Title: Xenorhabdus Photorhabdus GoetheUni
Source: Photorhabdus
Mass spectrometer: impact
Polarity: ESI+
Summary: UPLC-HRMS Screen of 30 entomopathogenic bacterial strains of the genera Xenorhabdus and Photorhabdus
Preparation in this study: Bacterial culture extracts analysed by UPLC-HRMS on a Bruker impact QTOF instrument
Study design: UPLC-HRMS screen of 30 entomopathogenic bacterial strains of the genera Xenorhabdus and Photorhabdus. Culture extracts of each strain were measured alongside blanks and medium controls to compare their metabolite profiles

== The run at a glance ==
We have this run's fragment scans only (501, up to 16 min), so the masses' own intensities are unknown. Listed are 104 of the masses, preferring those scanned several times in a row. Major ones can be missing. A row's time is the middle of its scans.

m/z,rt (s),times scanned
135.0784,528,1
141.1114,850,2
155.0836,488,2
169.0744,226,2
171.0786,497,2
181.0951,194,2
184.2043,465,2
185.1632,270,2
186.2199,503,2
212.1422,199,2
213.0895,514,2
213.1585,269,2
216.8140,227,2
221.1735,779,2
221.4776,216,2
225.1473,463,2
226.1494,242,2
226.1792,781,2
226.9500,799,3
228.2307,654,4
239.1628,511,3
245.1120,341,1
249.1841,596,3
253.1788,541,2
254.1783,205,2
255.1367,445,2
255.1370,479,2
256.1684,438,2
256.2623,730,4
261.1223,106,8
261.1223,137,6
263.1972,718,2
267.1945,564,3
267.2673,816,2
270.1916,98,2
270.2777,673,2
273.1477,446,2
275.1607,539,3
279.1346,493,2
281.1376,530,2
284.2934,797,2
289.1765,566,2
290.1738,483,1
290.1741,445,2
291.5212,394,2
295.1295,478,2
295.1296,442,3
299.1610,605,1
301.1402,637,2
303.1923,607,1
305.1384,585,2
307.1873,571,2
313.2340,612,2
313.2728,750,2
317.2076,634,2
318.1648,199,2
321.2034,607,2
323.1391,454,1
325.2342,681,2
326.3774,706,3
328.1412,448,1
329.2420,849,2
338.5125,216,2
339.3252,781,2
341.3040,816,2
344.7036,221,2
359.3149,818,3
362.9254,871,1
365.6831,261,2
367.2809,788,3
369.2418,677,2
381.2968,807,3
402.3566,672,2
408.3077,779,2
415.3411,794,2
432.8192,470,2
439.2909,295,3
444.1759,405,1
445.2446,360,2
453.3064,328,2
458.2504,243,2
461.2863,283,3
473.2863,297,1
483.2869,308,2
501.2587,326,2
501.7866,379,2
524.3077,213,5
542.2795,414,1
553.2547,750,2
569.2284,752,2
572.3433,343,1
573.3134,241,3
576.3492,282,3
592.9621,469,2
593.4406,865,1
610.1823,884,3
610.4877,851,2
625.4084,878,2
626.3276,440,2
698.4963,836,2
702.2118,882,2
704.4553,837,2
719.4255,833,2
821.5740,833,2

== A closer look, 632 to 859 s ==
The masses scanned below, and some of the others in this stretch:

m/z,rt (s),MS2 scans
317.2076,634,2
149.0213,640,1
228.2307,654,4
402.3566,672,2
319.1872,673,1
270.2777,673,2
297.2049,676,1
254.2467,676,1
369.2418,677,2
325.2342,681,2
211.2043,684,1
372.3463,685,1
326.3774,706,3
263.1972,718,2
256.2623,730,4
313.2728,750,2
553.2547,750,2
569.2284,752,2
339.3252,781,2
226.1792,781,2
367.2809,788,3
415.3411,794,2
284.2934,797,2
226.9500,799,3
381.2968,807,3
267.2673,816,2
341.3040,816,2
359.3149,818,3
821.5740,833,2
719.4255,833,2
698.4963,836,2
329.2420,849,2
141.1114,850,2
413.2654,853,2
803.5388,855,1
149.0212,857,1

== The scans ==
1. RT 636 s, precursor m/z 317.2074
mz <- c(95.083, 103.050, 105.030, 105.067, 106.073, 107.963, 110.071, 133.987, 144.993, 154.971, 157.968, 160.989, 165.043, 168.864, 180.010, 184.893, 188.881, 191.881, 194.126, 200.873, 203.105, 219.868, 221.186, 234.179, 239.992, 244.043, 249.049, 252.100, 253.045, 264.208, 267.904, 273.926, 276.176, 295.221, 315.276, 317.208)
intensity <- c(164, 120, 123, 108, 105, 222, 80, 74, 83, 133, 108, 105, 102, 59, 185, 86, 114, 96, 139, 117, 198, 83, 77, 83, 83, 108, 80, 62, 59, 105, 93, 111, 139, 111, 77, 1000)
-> Ion formula probably C18H30NaO3+. This ion alone may not settle the call.

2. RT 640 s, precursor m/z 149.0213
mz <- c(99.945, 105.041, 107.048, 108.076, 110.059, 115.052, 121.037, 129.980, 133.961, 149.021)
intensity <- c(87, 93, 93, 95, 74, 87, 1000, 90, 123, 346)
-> Ion formula probably C8H5O3+. A better scan would help confirm this. Some main peaks are unassigned, so the spectrum may be mixed.

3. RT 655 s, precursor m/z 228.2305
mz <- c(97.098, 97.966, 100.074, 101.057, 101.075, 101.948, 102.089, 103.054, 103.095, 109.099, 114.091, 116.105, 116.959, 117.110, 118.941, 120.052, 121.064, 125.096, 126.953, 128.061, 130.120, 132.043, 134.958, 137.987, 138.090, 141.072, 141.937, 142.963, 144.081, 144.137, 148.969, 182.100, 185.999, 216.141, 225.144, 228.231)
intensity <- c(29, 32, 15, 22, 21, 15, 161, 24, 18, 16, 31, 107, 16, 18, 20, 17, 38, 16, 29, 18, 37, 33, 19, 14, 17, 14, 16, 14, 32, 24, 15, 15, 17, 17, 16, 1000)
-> Ion C14H30NO+, likely [M+H]+ of C14H29NO; structure open.

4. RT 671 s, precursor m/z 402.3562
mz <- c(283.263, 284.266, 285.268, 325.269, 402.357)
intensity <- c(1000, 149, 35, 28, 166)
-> Likely 2-hexadecanoyloxyethyl-bis(2-hydroxyethyl)-methylazanium, CCCCCCCCCCCCCCCC(=O)OCC[N+](C)(CCO)CCO or a close isomer (C23H48NO4, [M]+). (p = 0.70).
Assigned peaks:
- 283.263 C18H35O2+ (C5H13NO2 lost)
- 402.357 C23H48NO4+ precursor

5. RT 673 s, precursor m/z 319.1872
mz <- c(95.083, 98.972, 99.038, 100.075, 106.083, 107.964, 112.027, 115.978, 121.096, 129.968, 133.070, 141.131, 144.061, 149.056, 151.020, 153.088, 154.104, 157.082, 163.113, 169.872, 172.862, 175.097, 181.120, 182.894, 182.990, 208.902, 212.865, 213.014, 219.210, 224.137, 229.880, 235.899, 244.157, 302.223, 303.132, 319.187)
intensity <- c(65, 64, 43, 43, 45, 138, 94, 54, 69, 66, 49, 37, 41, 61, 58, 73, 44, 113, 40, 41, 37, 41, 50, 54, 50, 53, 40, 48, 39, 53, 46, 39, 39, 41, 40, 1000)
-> Ion formula probably C17H28NaO4+. This ion alone may not settle the call.

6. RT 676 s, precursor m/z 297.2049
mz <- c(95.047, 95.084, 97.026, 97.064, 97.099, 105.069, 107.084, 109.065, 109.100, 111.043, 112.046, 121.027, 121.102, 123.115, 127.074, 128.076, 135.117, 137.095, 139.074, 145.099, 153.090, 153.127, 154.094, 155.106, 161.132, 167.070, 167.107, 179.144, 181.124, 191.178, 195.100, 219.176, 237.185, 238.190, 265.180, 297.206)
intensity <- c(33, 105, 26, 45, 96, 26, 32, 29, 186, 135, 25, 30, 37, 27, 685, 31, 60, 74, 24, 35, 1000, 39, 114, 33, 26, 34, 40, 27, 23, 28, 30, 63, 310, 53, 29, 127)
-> Ion formula C17H29O4+; adduct and structure open. (p = 0.97).
Assigned peaks:
- 95.084 C7H11+
- 97.064 C6H9O+
- 97.099 C7H13+
- 109.100 C8H13+ (C9H16O4 lost)
- 111.043 C6H7O2+ (C11H22O2 lost)
- 127.074 C7H11O2+ (C10H18O2 lost)
- 137.095 C9H13O+ (C8H16O3 lost)
- 153.090 C9H13O2+ (C8H16O2 lost)
- 237.185 C15H25O2+ (C2H4O2 lost)
- 297.206 C17H29O4+ precursor

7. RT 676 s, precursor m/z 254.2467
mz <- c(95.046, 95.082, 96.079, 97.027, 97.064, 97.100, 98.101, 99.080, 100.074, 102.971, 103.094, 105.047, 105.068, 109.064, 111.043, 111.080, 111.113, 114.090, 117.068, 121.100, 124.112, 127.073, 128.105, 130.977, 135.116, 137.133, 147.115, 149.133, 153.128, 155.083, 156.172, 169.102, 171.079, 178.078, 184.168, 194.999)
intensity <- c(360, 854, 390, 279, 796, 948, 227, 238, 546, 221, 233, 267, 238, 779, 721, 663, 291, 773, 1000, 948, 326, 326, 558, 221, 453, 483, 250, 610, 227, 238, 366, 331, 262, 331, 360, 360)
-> Ion formula probably C16H32NO+.

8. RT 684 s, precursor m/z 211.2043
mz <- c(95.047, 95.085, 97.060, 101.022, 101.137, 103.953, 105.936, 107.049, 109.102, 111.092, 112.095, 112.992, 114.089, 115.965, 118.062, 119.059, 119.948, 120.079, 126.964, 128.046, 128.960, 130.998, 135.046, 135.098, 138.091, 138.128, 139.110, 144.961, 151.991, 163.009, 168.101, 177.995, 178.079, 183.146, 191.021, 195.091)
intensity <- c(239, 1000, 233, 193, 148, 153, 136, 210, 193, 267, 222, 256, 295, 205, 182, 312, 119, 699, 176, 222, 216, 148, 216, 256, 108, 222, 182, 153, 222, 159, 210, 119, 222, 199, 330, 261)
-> Fragments with one fitting formula: 138.128 C9H16N+.

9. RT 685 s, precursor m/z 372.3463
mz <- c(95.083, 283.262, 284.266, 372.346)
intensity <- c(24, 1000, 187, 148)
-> Tentatively 2-hexadecanoyloxyethyl-(2-hydroxyethyl)-dimethylazanium, CCCCCCCCCCCCCCCC(=O)OCC[N+](C)(C)CCO or a related isomer (C22H46NO3, [M]+). (p = 0.63).
Assigned peaks:
- 283.262 C18H35O2+ (C4H11NO lost)
- 372.346 C22H46NO3+ precursor

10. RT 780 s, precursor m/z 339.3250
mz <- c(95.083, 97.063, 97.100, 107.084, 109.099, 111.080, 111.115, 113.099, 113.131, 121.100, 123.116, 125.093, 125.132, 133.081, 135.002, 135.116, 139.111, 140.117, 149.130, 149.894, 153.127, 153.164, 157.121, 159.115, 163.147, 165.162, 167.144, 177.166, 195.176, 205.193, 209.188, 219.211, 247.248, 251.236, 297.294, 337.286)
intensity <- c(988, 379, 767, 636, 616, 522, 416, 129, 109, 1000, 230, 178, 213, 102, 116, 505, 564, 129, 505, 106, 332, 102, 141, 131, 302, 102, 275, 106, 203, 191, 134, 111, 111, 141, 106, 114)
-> Ion formula C22H43O2+; adduct and structure open. (p = 1.00).
Assigned peaks:
- 95.083 C7H11+
- 97.063 C6H9O+
- 97.100 C7H13+
- 107.084 C8H11+
- 109.099 C8H13+
- 111.080 C7H11O+
- 111.115 C8H15+
- 113.131 C8H17+
- 121.100 C9H13+
- 123.116 C9H15+
- 125.132 C9H17+
- 135.116 C10H15+
- 139.111 C9H15O+
- 149.130 C11H17+
- 153.127 C10H17O+ (C12H26O lost)
- 157.121 C9H17O2+ (C13H26 lost)
- 163.147 C12H19+
- 165.162 C12H21+ (C10H22O2 lost)
- 209.188 C14H25O+ (C8H18O lost)
- 251.236 C17H31O+ (C5H12O lost)

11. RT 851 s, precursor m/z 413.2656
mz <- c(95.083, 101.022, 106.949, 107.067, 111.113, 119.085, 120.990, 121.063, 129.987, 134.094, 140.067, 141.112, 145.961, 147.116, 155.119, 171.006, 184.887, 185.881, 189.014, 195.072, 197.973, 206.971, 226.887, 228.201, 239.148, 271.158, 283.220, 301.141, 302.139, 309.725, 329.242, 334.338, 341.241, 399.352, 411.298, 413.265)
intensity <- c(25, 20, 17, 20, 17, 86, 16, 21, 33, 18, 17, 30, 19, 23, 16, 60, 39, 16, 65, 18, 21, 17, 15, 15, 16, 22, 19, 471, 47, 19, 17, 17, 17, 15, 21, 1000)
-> Tentatively Diisooctyl phthalate, CC(C)CCCCCOC(=O)c1ccccc1C(=O)OCCCCCC(C)C or a related isomer (C24H38O4, [M+Na]+). (p = 0.51).
Assigned peaks:
- 101.022 C4H5O3+
- 119.085 C9H11+
- 121.063 C8H9O+
- 147.116 C11H15+
- 189.014 C8H6NaO4+
- 283.220 C15H32NaO3+ (C9H6O lost)
- 301.141 C16H22NaO4+ (C8H16 lost)
- 413.265 C24H38NaO4+ precursor

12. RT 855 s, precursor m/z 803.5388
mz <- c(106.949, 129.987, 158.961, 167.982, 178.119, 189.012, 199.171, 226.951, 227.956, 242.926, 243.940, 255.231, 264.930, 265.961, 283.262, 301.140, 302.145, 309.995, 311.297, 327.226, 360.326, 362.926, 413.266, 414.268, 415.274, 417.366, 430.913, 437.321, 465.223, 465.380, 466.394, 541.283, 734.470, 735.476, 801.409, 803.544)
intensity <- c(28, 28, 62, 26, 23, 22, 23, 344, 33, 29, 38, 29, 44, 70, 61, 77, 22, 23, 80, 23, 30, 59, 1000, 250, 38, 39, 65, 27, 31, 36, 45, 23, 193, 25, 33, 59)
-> Appears at about the same time as scan 11, and the two masses fit one molecule, C24H38O4, as [M+Na]+ there and [2M+Na]+ here. The ion is then C48H76NaO8+.
Assigned peaks:
- 283.262 C18H35O2+
- 803.544 C48H76NaO8+ precursor

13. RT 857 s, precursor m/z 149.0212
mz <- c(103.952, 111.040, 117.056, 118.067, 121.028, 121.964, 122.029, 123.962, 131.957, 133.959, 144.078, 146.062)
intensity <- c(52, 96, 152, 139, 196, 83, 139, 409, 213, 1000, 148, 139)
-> Ion formula probably C8H5O3+. A better scan would help confirm this. Some main peaks are unassigned, so the spectrum may be mixed.

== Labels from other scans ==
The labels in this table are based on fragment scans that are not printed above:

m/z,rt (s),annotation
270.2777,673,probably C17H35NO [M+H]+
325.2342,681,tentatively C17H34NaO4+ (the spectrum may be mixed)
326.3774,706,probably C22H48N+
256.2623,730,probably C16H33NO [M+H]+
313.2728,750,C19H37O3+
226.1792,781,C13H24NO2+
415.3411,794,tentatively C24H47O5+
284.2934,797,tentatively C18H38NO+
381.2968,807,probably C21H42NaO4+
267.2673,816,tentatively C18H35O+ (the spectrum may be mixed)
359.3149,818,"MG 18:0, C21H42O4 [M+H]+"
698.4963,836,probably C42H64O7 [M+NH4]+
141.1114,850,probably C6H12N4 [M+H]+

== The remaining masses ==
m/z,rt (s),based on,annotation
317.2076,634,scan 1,tentatively C18H30NaO3+
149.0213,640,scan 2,tentatively C8H5O3+ (the spectrum may be mixed)
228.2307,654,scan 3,probably C14H29NO [M+H]+
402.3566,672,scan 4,"likely 2-hexadecanoyloxyethyl-bis(2-hydroxyethyl)-methylazanium or an isomer, C23H48NO4 [M]+, usually a lab contaminant"
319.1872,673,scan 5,tentatively C17H28NaO4+
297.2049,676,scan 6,C17H29O4+
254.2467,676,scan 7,tentatively C16H32NO+
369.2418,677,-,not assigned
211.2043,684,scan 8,not assigned
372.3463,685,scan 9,"tentatively 2-hexadecanoyloxyethyl-(2-hydroxyethyl)-dimethylazanium or an isomer, C22H46NO3 [M]+"
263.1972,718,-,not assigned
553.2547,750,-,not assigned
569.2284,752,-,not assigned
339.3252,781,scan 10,C22H43O2+
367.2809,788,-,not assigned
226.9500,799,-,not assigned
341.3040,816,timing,probably [M+H-H2O]+ of the molecule that gives 359.3149 (MG 18:0)
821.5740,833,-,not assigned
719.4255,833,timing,probably [M+K]+ of the molecule that gives 698.4963 (C42H64O7)
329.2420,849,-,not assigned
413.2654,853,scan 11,"tentatively Diisooctyl phthalate or an isomer, C24H38O4 [M+Na]+, usually a lab contaminant"
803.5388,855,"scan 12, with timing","probably [2M+Na]+ of the molecule that gives 413.2654 (tentatively Diisooctyl phthalate or an isomer), usually a lab contaminant"
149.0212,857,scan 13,tentatively C8H5O3+ (the spectrum may be mixed)

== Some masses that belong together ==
- At 818 s, 2 masses probably come from one molecule, MG 18:0 (C21H42O4): 359.3149 [M+H]+ and 341.3040 [M+H-H2O]+.
- At 836 s, 2 masses probably come from one molecule, C42H64O7: 698.4963 [M+NH4]+ and 719.4255 [M+K]+.
- At 853 s, 2 masses probably come from one molecule, tentatively Diisooctyl phthalate or an isomer (C24H38O4), usually a lab contaminant: 413.2654 [M+Na]+ and 803.5388 [2M+Na]+.